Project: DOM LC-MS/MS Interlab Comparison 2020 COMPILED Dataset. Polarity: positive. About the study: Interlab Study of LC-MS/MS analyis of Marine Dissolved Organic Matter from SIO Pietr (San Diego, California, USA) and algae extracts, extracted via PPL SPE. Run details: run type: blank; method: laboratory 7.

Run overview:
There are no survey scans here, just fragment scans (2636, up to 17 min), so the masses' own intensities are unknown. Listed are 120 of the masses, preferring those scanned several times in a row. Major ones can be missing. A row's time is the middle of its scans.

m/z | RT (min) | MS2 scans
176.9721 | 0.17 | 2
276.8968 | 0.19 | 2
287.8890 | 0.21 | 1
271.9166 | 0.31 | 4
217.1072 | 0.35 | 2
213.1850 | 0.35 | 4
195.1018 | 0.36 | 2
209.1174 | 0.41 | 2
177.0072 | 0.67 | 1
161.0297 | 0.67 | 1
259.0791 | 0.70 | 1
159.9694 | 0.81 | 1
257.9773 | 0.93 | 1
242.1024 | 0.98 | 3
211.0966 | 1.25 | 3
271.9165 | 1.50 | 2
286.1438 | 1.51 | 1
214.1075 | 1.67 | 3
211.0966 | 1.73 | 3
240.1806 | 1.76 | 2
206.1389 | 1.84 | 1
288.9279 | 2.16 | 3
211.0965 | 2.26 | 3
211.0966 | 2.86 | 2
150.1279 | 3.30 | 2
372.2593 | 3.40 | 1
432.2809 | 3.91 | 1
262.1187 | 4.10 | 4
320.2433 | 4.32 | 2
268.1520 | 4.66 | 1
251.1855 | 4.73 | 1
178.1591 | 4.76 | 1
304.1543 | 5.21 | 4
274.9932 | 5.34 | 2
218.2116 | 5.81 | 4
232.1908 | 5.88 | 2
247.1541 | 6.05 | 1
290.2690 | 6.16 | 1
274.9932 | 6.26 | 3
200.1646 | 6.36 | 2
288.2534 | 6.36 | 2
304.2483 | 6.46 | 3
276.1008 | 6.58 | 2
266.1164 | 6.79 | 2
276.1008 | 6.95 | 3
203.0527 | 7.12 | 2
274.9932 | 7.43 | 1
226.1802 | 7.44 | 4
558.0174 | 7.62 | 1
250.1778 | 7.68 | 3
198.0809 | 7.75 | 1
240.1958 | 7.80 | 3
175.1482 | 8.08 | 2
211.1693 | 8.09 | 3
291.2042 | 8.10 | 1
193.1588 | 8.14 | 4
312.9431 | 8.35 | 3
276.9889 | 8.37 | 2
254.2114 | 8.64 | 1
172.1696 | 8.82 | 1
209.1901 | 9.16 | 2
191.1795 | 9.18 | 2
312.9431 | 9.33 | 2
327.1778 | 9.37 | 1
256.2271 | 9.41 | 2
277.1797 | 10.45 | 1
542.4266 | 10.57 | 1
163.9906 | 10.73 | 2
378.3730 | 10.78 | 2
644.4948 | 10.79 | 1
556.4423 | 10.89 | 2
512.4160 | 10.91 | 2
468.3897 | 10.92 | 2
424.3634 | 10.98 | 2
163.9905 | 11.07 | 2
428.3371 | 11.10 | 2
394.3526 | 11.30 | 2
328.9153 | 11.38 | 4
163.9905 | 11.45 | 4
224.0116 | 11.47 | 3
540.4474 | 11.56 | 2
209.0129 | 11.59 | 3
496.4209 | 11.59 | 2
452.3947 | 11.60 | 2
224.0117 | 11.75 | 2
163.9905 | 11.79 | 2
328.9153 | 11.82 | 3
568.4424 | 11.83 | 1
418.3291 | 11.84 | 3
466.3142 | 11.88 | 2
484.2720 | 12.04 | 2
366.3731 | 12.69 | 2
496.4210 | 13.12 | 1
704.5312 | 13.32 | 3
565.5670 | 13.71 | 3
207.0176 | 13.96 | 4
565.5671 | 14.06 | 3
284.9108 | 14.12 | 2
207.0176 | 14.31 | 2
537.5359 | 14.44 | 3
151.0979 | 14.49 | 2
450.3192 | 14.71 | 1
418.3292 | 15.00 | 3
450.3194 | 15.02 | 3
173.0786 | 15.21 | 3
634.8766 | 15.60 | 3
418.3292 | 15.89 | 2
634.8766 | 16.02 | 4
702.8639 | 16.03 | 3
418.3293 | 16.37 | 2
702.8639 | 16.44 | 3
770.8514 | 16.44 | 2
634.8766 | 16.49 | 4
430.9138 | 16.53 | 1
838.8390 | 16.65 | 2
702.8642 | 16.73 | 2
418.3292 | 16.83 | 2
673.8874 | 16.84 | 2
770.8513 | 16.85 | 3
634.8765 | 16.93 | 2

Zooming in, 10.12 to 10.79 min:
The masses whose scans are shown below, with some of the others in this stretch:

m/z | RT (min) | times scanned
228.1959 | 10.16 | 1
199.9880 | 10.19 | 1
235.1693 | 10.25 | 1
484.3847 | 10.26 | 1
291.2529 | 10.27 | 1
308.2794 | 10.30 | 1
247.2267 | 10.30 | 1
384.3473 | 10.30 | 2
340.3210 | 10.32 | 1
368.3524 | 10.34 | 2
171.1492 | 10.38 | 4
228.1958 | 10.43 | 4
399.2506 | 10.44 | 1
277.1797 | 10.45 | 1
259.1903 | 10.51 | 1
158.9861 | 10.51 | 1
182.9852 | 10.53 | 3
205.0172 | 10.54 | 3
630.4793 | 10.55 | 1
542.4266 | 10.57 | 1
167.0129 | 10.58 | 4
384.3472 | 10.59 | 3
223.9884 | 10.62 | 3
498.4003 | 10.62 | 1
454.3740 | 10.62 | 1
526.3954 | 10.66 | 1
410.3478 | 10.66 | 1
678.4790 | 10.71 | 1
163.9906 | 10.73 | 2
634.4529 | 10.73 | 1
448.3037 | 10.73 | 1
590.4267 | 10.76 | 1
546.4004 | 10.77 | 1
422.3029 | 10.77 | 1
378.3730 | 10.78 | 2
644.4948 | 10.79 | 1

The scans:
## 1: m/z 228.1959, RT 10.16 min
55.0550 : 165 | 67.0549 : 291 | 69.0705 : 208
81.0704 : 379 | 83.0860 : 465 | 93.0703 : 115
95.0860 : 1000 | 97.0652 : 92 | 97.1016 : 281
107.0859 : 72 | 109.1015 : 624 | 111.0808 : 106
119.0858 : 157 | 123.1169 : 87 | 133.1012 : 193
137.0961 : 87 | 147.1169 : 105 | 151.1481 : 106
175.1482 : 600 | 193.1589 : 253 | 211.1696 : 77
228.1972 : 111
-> Ion formula C13H26NO2+; adduct and structure open. Class: Fatty Acyls.
Assigned peaks: 55.0550: C4H7+ (C9H19NO2 lost) | 67.0549: C5H7+ (C8H19NO2 lost) | 69.0705: C5H9+ (C8H17NO2 lost) | 81.0704: C6H9+ (C7H17NO2 lost) | 83.0860: C6H11+ (C7H15NO2 lost) | 93.0703: C7H9+ | 95.0860: C7H11+ (C6H15NO2 lost) | 97.0652: C6H9O+ (C7H17NO lost) | 97.1016: C7H13+ (C6H13NO2 lost) | 107.0859: C8H11+ | 109.1015: C8H13+ (C5H13NO2 lost) | 111.0808: C7H11O+ (C6H15NO lost) | 119.0858: C9H11+ | 123.1169: C9H15+ (C4H11NO2 lost) | 133.1012: C10H13+ | 147.1169: C11H15+ | 151.1481: C11H19+ (C2H7NO2 lost) | 175.1482: C13H19+ (2 H2O + NH3 lost) | 193.1589: C13H21O+ (H2O + NH3 lost) | 211.1696: C13H23O2+ (NH3 lost) | 228.1972: C13H26NO2+ precursor

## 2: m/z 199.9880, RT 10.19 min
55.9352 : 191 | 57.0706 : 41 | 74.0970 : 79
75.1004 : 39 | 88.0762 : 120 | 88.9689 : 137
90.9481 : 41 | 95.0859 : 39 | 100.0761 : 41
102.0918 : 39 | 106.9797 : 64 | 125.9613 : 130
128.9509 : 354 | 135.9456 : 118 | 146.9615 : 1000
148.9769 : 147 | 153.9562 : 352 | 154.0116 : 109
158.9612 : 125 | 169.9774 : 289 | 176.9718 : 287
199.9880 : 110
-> Reads as inorganic or metal-containing ion.

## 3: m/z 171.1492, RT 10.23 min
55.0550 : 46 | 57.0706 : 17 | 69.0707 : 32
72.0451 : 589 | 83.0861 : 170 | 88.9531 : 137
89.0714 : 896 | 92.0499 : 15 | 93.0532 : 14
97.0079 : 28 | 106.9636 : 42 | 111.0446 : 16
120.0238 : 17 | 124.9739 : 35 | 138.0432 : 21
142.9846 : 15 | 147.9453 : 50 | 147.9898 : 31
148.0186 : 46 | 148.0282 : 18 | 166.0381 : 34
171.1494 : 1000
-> Ion C9H19N2O+, likely [M+H]+ of C9H18N2O; structure open.
Assigned peaks: 55.0550: C4H7+ (C5H12N2O lost) | 72.0451: C3H6NO+ (C6H13N lost) | 83.0861: C6H11+ (C3H8N2O lost) | 89.0714: C3H9N2O+ (C6H10 lost) | 171.1494: C9H19N2O+ precursor
Ranked candidates for C9H18N2O [M+H]+: 25% 3-Cyclohexyl-1,1-dimethylurea, CN(C)C(=O)NC1CCCCC1 | 75% something else

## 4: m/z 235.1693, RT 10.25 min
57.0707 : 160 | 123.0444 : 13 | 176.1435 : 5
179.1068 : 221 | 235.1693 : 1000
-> Tentatively 3,5-Ditert-butyl-4-hydroxybenzaldehyde, CC(C)(C)c1cc(C=O)cc(C(C)(C)C)c1O (C15H22O2, [M+H]+).
Assigned peaks: 57.0707: C4H9+ (C11H14O2 lost) | 123.0444: C7H7O2+ (C8H16 lost) | 179.1068: C11H15O2+ (C4H8 lost) | 235.1693: C15H23O2+ precursor
Ranked candidates for C15H22O2 [M+H]+: 68% 3,5-Ditert-butyl-4-hydroxybenzaldehyde, CC(C)(C)c1cc(C=O)cc(C(C)(C)C)c1O | 6% 3,5-Di-tert-butylsalicylaldehyde, CC(C)(C)c1cc(C=O)c(O)c(C(C)(C)C)c1 | 26% something else

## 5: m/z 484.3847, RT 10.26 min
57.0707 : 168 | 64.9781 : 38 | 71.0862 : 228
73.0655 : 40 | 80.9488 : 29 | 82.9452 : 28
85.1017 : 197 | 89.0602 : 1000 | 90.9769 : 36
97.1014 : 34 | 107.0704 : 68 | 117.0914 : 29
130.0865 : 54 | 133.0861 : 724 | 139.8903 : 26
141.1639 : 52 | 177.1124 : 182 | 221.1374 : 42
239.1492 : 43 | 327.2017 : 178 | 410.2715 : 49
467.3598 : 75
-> [M+NH4]+ of C24H50O8; a weak lead is CCCCCCCCCCOCCOCCOCCOCCOCCOCCOCCO or something close to it. Class: Organooxygen compounds.
Assigned peaks: 57.0707: C4H9+ | 71.0862: C5H11+ | 85.1017: C6H13+ | 89.0602: C4H9O2+ | 107.0704: C4H11O3+ | 133.0861: C6H13O3+ | 141.1639: C10H21+ | 177.1124: C8H17O4+ | 239.1492: C10H23O6+ | 327.2017: C14H31O8+ (C10H23N lost) | 467.3598: C24H51O8+ (NH3 lost)

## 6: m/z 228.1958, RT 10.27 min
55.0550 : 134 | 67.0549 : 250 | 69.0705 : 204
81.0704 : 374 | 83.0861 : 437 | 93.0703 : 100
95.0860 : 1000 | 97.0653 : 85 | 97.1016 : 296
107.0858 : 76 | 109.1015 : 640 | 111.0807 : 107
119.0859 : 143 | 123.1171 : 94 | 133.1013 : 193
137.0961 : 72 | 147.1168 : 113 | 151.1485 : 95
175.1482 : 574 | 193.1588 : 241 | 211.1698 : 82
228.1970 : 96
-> Ion formula C13H26NO2+; adduct and structure open. Class: Fatty Acyls.
Assigned peaks: 55.0550: C4H7+ (C9H19NO2 lost) | 67.0549: C5H7+ (C8H19NO2 lost) | 69.0705: C5H9+ (C8H17NO2 lost) | 81.0704: C6H9+ (C7H17NO2 lost) | 83.0861: C6H11+ (C7H15NO2 lost) | 93.0703: C7H9+ | 95.0860: C7H11+ (C6H15NO2 lost) | 97.0653: C6H9O+ (C7H17NO lost) | 97.1016: C7H13+ (C6H13NO2 lost) | 107.0858: C8H11+ | 109.1015: C8H13+ (C5H13NO2 lost) | 111.0807: C7H11O+ (C6H15NO lost) | 119.0859: C9H11+ | 123.1171: C9H15+ (C4H11NO2 lost) | 133.1013: C10H13+ | 147.1168: C11H15+ | 151.1485: C11H19+ (C2H7NO2 lost) | 175.1482: C13H19+ (2 H2O + NH3 lost) | 193.1588: C13H21O+ (H2O + NH3 lost) | 211.1698: C13H23O2+ (NH3 lost) | 228.1970: C13H26NO2+ precursor

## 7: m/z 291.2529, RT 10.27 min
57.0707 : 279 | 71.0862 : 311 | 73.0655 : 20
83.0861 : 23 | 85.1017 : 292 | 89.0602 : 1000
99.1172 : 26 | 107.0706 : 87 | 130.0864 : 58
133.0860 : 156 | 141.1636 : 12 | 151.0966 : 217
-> [M+H]+ of C16H34O4; a weak lead is 2-[2-(2-decoxyethoxy)ethoxy]ethanol, CCCCCCCCCCOCCOCCOCCO or something close to it. Class: Organooxygen compounds.
Assigned peaks: 57.0707: C4H9+ | 71.0862: C5H11+ | 85.1017: C6H13+ | 107.0706: C4H11O3+ (C12H24O lost) | 151.0966: C6H15O4+ (C10H20 lost)

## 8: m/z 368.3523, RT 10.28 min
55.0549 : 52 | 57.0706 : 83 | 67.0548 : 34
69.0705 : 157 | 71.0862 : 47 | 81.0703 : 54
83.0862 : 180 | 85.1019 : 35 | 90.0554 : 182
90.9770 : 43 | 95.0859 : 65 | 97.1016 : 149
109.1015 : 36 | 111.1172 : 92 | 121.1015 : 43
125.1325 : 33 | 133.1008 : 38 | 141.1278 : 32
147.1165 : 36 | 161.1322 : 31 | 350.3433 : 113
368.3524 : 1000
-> Ion formula C23H46NO2+; adduct and structure open. Class: Fatty Acyls.
Assigned peaks: 55.0549: C4H7+ | 57.0706: C4H9+ | 67.0548: C5H7+ | 69.0705: C5H9+ | 71.0862: C5H11+ | 81.0703: C6H9+ | 83.0862: C6H11+ | 85.1019: C6H13+ | 90.0554: C3H8NO2+ | 95.0859: C7H11+ | 97.1016: C7H13+ | 109.1015: C8H13+ | 111.1172: C8H15+ | 121.1015: C9H13+ | 125.1325: C9H17+ | 133.1008: C10H13+ | 141.1278: C9H17O+ | 147.1165: C11H15+ | 161.1322: C12H17+ | 350.3433: C23H44NO+ (H2O lost) | 368.3524: C23H46NO2+ precursor

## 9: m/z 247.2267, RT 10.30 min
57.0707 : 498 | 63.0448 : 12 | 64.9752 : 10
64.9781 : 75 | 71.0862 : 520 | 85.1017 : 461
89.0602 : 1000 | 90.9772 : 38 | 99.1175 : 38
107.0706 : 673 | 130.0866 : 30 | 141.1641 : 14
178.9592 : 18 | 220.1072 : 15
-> [M+H]+ of C14H30O3; a weak lead is 2-(2-decoxyethoxy)ethanol, CCCCCCCCCCOCCOCCO or something close to it. Class: Organooxygen compounds.
Assigned peaks: 57.0707: C4H9+ (C10H22O3 lost) | 71.0862: C5H11+ (C9H20O3 lost) | 85.1017: C6H13+ (C8H18O3 lost) | 107.0706: C4H11O3+ (C10H20 lost)

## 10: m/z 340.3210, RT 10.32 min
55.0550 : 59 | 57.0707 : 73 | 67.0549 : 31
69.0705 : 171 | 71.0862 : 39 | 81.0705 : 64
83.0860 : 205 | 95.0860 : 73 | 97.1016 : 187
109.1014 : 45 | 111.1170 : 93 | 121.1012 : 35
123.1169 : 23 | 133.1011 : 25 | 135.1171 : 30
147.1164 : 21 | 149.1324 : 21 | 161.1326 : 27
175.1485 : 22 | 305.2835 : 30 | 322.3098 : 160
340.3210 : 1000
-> Ion formula C21H42NO2+; adduct and structure open.
Assigned peaks: 55.0550: C4H7+ | 57.0707: C4H9+ | 67.0549: C5H7+ | 69.0705: C5H9+ | 71.0862: C5H11+ | 81.0705: C6H9+ | 83.0860: C6H11+ | 95.0860: C7H11+ | 97.1016: C7H13+ | 109.1014: C8H13+ | 111.1170: C8H15+ | 121.1012: C9H13+ | 123.1169: C9H15+ | 133.1011: C10H13+ | 135.1171: C10H15+ | 147.1164: C11H15+ | 149.1324: C11H17+ | 161.1326: C12H17+ | 175.1485: C13H19+ | 340.3210: C21H42NO2+ precursor

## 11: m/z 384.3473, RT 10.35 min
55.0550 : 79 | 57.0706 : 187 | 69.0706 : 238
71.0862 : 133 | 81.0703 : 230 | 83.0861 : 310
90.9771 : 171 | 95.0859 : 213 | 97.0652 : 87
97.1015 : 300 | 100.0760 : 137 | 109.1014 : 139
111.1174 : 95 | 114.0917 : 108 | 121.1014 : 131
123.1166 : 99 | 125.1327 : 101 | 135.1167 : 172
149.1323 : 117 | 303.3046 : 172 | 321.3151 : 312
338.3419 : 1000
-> Ion C23H46NO3+, likely [M+H]+ of C23H45NO3; structure open.
Assigned peaks: 55.0550: C4H7+ | 57.0706: C4H9+ | 69.0706: C5H9+ | 71.0862: C5H11+ | 81.0703: C6H9+ | 83.0861: C6H11+ | 95.0859: C7H11+ | 97.0652: C6H9O+ | 97.1015: C7H13+ | 100.0760: C5H10NO+ | 109.1014: C8H13+ | 111.1174: C8H15+ | 114.0917: C6H12NO+ | 121.1014: C9H13+ | 123.1166: C9H15+ | 125.1327: C9H17+ | 135.1167: C10H15+ | 149.1323: C11H17+ | 338.3419: C22H44NO+ (CH2O2 lost)
Ranked candidates for C23H45NO3 [M+H]+: 14% 23-amino-23-oxotricosanoic acid, NC(=O)CCCCCCCCCCCCCCCCCCCCCC(=O)O | 86% something else

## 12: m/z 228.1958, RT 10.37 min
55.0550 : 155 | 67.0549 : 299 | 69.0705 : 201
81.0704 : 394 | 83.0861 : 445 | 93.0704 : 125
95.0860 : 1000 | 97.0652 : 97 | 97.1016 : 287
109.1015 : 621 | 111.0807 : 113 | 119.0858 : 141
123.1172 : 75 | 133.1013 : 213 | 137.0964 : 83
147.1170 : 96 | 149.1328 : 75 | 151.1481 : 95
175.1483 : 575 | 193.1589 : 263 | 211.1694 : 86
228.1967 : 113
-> Ion formula C13H26NO2+; adduct and structure open. Class: Fatty Acyls.
Assigned peaks: 55.0550: C4H7+ (C9H19NO2 lost) | 67.0549: C5H7+ (C8H19NO2 lost) | 69.0705: C5H9+ (C8H17NO2 lost) | 81.0704: C6H9+ (C7H17NO2 lost) | 83.0861: C6H11+ (C7H15NO2 lost) | 93.0704: C7H9+ | 95.0860: C7H11+ (C6H15NO2 lost) | 97.0652: C6H9O+ (C7H17NO lost) | 97.1016: C7H13+ (C6H13NO2 lost) | 109.1015: C8H13+ (C5H13NO2 lost) | 111.0807: C7H11O+ (C6H15NO lost) | 119.0858: C9H11+ | 123.1172: C9H15+ (C4H11NO2 lost) | 133.1013: C10H13+ | 147.1170: C11H15+ | 149.1328: C11H17+ | 151.1481: C11H19+ (C2H7NO2 lost) | 175.1483: C13H19+ (2 H2O + NH3 lost) | 193.1589: C13H21O+ (H2O + NH3 lost) | 211.1694: C13H23O2+ (NH3 lost) | 228.1967: C13H26NO2+ precursor

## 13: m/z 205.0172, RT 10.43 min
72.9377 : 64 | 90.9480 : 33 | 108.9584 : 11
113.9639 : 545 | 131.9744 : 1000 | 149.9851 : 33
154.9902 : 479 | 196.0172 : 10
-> Reads as inorganic or metal-containing ion.

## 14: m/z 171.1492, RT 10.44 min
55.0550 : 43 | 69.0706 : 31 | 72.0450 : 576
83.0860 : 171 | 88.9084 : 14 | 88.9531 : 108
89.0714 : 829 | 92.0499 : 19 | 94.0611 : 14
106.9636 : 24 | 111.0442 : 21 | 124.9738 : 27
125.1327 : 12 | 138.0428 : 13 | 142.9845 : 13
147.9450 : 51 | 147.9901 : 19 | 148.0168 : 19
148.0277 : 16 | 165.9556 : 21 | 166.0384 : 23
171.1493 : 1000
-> Ion C9H19N2O+, likely [M+H]+ of C9H18N2O; structure open.
Assigned peaks: 55.0550: C4H7+ (C5H12N2O lost) | 72.0450: C3H6NO+ (C6H13N lost) | 83.0860: C6H11+ (C3H8N2O lost) | 89.0714: C3H9N2O+ (C6H10 lost) | 171.1493: C9H19N2O+ precursor
Ranked candidates for C9H18N2O [M+H]+: 25% 3-Cyclohexyl-1,1-dimethylurea, CN(C)C(=O)NC1CCCCC1 | 75% something else

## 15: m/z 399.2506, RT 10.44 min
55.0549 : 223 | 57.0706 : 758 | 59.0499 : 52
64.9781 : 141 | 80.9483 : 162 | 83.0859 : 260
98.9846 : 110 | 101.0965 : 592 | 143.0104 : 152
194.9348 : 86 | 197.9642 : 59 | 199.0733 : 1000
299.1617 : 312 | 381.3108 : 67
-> Ion formula C18H40O7P+; adduct and structure open. Class: Organic phosphoric acids and derivatives.
Assigned peaks: 55.0549: C4H7+ | 57.0706: C4H9+ | 59.0499: C3H7O+ | 83.0859: C6H11+ | 98.9846: H4O4P+ | 101.0965: C6H13O+ | 143.0104: C2H8O5P+ | 199.0733: C6H16O5P+ | 299.1617: C12H28O6P+ (C6H12O lost)

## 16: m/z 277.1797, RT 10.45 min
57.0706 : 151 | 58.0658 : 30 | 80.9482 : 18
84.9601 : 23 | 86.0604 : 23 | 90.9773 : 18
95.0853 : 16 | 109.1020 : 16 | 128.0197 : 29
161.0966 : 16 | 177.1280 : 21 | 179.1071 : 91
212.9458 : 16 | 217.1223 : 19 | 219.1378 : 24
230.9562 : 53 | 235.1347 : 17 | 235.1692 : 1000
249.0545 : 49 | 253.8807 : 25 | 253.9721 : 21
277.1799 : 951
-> Ion C17H25O3+, likely [M+H]+ of C17H24O3; structure open.
Assigned peaks: 57.0706: C4H9+ | 179.1071: C11H15O2+ (C6H10O lost) | 235.1692: C15H23O2+ (C2H2O lost) | 277.1799: C17H25O3+ precursor
Ranked candidates for C17H24O3 [M+H]+: 20% (2,6-ditert-butyl-4-formylphenyl) acetate, CC(=O)Oc1c(C(C)(C)C)cc(C=O)cc1C(C)(C)C | 5% (2,4-ditert-butyl-6-formylphenyl) acetate, CC(=O)Oc1c(C=O)cc(C(C)(C)C)cc1C(C)(C)C | 3% (3,6-ditert-butyl-2-formylphenyl) acetate, CC(=O)Oc1c(C(C)(C)C)ccc(C(C)(C)C)c1C=O | 3% CC(=O)OC=C1C=C(C(C)(C)C)C(=O)C(C(C)(C)C)=C1 | 69% something else

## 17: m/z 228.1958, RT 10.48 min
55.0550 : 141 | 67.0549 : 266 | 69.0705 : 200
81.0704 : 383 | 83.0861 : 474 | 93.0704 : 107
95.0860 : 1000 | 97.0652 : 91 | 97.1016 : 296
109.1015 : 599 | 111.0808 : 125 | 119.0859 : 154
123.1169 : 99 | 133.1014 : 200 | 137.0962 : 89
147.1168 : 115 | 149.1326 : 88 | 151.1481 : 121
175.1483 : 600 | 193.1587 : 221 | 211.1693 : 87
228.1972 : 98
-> Ion formula C13H26NO2+; adduct and structure open. Class: Fatty Acyls.
Assigned peaks: 55.0550: C4H7+ (C9H19NO2 lost) | 67.0549: C5H7+ (C8H19NO2 lost) | 69.0705: C5H9+ (C8H17NO2 lost) | 81.0704: C6H9+ (C7H17NO2 lost) | 83.0861: C6H11+ (C7H15NO2 lost) | 93.0704: C7H9+ | 95.0860: C7H11+ (C6H15NO2 lost) | 97.0652: C6H9O+ (C7H17NO lost) | 97.1016: C7H13+ (C6H13NO2 lost) | 109.1015: C8H13+ (C5H13NO2 lost) | 111.0808: C7H11O+ (C6H15NO lost) | 119.0859: C9H11+ | 123.1169: C9H15+ (C4H11NO2 lost) | 133.1014: C10H13+ | 147.1168: C11H15+ | 149.1326: C11H17+ | 151.1481: C11H19+ (C2H7NO2 lost) | 175.1483: C13H19+ (2 H2O + NH3 lost) | 193.1587: C13H21O+ (H2O + NH3 lost) | 211.1693: C13H23O2+ (NH3 lost) | 228.1972: C13H26NO2+ precursor

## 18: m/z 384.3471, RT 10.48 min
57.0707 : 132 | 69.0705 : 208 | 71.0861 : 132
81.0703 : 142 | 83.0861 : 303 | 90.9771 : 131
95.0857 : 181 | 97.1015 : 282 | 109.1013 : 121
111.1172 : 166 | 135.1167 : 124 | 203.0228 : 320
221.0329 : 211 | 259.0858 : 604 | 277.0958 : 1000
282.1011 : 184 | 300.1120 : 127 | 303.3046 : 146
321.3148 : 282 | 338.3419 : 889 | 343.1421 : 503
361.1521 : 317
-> Ion C23H46NO3+, likely [M+H]+ of C23H45NO3; structure open. Much of the strong signal is not assigned to this ion.

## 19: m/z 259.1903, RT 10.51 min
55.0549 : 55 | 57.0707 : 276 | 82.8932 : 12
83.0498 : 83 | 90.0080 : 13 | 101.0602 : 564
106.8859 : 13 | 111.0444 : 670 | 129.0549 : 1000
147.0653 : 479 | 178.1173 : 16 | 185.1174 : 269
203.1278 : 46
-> Neutral formula C14H26O4 ([M+H]+); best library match dibutyladipate, SMILES O(CCCC)C(=O)CCCCC(=O)OCCCC. (Fatty Acyls).
Assigned peaks: 83.0498: C5H7O+ (C9H20O3 lost) | 101.0602: C5H9O2+ (C9H18O2 lost) | 111.0444: C6H7O2+ | 129.0549: C6H9O3+ (C8H18O lost) | 147.0653: C6H11O4+ (C8H16 lost) | 185.1174: C10H17O3+ (C4H10O lost) | 203.1278: C10H19O4+ (C4H8 lost)

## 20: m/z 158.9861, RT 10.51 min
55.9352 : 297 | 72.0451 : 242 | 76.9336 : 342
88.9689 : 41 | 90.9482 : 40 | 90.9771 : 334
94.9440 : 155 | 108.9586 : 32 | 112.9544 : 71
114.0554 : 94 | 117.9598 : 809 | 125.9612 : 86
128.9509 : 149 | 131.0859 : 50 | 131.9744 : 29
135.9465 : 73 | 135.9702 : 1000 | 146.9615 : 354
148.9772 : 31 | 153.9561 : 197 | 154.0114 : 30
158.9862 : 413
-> Reads as inorganic or metal-containing ion.

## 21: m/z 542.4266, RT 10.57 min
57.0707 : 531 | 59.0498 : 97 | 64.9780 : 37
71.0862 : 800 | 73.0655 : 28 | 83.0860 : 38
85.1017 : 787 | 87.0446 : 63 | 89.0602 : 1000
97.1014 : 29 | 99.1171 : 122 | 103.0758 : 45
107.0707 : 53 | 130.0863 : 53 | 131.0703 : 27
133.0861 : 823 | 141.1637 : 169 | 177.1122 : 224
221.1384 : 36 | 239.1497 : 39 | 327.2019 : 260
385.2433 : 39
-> Ion formula C27H60NO9+; adduct and structure open. Class: Organooxygen compounds.
Assigned peaks: 57.0707: C4H9+ | 59.0498: C3H7O+ | 71.0862: C5H11+ | 85.1017: C6H13+ | 87.0446: C4H7O2+ | 89.0602: C4H9O2+ | 99.1171: C7H15+ | 103.0758: C5H11O2+ | 107.0707: C4H11O3+ | 133.0861: C6H13O3+ | 141.1637: C10H21+ | 177.1122: C8H17O4+ | 327.2019: C14H31O8+

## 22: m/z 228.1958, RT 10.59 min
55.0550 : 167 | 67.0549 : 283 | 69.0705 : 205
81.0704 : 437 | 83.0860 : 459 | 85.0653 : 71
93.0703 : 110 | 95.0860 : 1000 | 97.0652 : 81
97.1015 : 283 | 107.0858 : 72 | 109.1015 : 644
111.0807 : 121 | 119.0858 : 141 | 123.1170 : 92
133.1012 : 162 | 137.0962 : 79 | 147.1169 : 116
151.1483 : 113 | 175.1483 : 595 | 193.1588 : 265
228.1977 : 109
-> Ion formula C13H26NO2+; adduct and structure open. Class: Fatty Acyls.
Assigned peaks: 55.0550: C4H7+ (C9H19NO2 lost) | 67.0549: C5H7+ (C8H19NO2 lost) | 69.0705: C5H9+ (C8H17NO2 lost) | 81.0704: C6H9+ (C7H17NO2 lost) | 83.0860: C6H11+ (C7H15NO2 lost) | 85.0653: C5H9O+ (C8H17NO lost) | 93.0703: C7H9+ | 95.0860: C7H11+ (C6H15NO2 lost) | 97.0652: C6H9O+ (C7H17NO lost) | 97.1015: C7H13+ (C6H13NO2 lost) | 107.0858: C8H11+ | 109.1015: C8H13+ (C5H13NO2 lost) | 111.0807: C7H11O+ (C6H15NO lost) | 119.0858: C9H11+ | 123.1170: C9H15+ (C4H11NO2 lost) | 133.1012: C10H13+ | 147.1169: C11H15+ | 151.1483: C11H19+ (C2H7NO2 lost) | 175.1483: C13H19+ (2 H2O + NH3 lost) | 193.1588: C13H21O+ (H2O + NH3 lost) | 228.1977: C13H26NO2+ precursor

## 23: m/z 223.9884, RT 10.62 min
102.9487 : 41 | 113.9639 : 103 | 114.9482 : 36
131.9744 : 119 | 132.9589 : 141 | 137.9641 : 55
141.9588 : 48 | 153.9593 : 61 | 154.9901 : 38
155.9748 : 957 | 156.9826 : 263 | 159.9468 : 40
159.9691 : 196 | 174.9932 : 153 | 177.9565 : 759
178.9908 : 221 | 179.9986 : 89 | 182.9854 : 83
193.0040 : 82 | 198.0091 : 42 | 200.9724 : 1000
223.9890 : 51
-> Reads as inorganic or metal-containing ion.

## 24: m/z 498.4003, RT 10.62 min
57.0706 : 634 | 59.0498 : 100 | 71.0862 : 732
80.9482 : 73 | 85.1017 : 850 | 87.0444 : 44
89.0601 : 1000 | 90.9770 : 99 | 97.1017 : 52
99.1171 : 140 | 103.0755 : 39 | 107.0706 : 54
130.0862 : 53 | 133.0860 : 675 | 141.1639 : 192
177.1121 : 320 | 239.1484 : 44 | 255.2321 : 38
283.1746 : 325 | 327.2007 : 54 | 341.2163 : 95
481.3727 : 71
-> [M+NH4]+ of C25H52O8; a weak lead is CCCCCCCCCCCOCCOCCOCCOCCOCCOCCOCCO or something close to it. Class: Organooxygen compounds.
Assigned peaks: 57.0706: C4H9+ | 59.0498: C3H7O+ | 71.0862: C5H11+ | 85.1017: C6H13+ | 87.0444: C4H7O2+ | 89.0601: C4H9O2+ | 97.1017: C7H13+ | 99.1171: C7H15+ | 107.0706: C4H11O3+ | 133.0860: C6H13O3+ | 141.1639: C10H21+ | 177.1121: C8H17O4+

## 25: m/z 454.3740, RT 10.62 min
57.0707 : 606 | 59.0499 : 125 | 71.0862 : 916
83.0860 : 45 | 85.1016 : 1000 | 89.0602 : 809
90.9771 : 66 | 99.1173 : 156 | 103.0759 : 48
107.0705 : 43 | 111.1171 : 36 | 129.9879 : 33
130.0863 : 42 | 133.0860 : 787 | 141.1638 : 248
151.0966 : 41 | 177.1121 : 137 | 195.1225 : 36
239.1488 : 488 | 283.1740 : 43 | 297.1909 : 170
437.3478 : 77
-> Ion C23H52NO7+, likely [M+NH4]+ of C23H48O7; structure open. Class: Organooxygen compounds.
Assigned peaks: 57.0707: C4H9+ | 59.0499: C3H7O+ | 71.0862: C5H11+ | 83.0860: C6H11+ | 85.1016: C6H13+ | 89.0602: C4H9O2+ | 99.1173: C7H15+ | 103.0759: C5H11O2+ | 107.0705: C4H11O3+ | 133.0860: C6H13O3+ | 141.1638: C10H21+ | 151.0966: C6H15O4+ | 177.1121: C8H17O4+ | 239.1488: C10H23O6+ | 297.1909: C13H29O7+ (C10H23N lost) | 437.3478: C23H49O7+ (NH3 lost)
Ranked candidates for C23H48O7 [M+NH4]+: 17% CCCCCCCCCCOCC(C)OCCOCCOCCOCCOCCO (in silico) | 83% something else

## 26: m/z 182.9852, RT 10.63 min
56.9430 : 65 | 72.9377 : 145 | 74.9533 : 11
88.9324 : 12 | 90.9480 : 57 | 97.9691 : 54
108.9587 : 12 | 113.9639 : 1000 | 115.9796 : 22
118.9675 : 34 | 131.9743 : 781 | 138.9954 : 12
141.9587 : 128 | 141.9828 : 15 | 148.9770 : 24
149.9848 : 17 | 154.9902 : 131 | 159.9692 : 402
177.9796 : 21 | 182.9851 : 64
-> Reads as inorganic or metal-containing ion.

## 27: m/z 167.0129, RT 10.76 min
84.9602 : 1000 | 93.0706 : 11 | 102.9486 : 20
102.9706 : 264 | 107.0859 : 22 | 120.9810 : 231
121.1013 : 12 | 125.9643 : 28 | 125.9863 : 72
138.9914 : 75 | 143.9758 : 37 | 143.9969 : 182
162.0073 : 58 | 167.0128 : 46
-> Reads as inorganic or metal-containing ion.

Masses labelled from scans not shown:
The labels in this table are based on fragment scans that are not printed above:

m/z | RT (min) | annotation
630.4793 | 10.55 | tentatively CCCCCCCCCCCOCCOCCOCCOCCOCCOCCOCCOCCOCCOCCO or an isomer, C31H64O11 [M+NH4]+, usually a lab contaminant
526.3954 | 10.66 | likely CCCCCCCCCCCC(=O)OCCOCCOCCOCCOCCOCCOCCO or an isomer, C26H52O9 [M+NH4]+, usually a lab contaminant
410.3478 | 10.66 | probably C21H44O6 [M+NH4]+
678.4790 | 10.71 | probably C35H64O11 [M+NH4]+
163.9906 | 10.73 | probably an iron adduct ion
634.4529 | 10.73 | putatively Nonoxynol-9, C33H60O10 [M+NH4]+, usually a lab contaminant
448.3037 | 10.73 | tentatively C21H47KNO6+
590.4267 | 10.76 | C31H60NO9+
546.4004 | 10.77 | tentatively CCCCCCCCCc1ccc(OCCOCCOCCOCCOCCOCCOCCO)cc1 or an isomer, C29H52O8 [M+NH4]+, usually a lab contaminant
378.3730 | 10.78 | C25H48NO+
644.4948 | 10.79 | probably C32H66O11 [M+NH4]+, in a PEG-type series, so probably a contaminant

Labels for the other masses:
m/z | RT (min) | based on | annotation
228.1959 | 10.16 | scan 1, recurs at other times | C13H26NO2+ (perhaps background, or a peak's tail)
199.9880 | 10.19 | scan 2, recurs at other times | probably an inorganic or metal-containing ion (perhaps background, or a peak's tail)
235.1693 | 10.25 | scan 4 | tentatively 3,5-Ditert-butyl-4-hydroxybenzaldehyde, C15H22O2 [M+H]+, usually a lab contaminant
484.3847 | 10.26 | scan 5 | tentatively CCCCCCCCCCOCCOCCOCCOCCOCCOCCOCCO or an isomer, C24H50O8 [M+NH4]+, usually a lab contaminant
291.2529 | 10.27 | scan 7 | tentatively 2-[2-(2-decoxyethoxy)ethoxy]ethanol or an isomer, C16H34O4 [M+H]+, usually a lab contaminant
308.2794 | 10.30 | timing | probably [M+NH4]+ of the molecule that gives 291.2529 (tentatively 2-[2-(2-decoxyethoxy)ethoxy]ethanol or an isomer), usually a lab contaminant
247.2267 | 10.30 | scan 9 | tentatively 2-(2-decoxyethoxy)ethanol or an isomer, C14H30O3 [M+H]+, usually a lab contaminant
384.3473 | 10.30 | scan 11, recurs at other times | probably C23H45NO3 [M+H]+ (perhaps background, or a peak's tail)
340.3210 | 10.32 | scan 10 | C21H42NO2+
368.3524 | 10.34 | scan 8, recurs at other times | C23H46NO2+ (perhaps background, or a peak's tail)
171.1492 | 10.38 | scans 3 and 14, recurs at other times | probably C9H18N2O [M+H]+ (perhaps background, or a peak's tail)
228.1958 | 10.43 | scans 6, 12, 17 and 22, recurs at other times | C13H26NO2+ (perhaps background, or a peak's tail)
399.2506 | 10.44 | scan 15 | C18H40O7P+
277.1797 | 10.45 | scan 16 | probably C17H24O3 [M+H]+
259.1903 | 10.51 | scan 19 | putatively dibutyladipate, C14H26O4 [M+H]+, usually a lab contaminant
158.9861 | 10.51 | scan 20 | probably an inorganic or metal-containing ion
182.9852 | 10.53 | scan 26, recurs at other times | probably an inorganic or metal-containing ion (perhaps background, or a peak's tail)
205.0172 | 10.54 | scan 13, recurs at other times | probably an inorganic or metal-containing ion (perhaps background, or a peak's tail)
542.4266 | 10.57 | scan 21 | C27H60NO9+
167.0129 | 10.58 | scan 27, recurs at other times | probably an inorganic or metal-containing ion (perhaps background, or a peak's tail)
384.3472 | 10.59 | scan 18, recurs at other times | probably C23H45NO3 [M+H]+ (the spectrum may be mixed) (perhaps background, or a peak's tail)
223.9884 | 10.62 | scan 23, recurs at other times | probably an inorganic or metal-containing ion (perhaps background, or a peak's tail)
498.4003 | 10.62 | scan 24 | tentatively CCCCCCCCCCCOCCOCCOCCOCCOCCOCCOCCO or an isomer, C25H52O8 [M+NH4]+, usually a lab contaminant
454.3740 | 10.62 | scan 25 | probably C23H48O7 [M+NH4]+
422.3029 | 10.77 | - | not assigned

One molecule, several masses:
- At 10.27 min, 2 masses probably come from one molecule, tentatively 2-[2-(2-decoxyethoxy)ethoxy]ethanol or an isomer (C16H34O4), usually a lab contaminant: 291.2529 [M+H]+ and 308.2794 [M+NH4]+.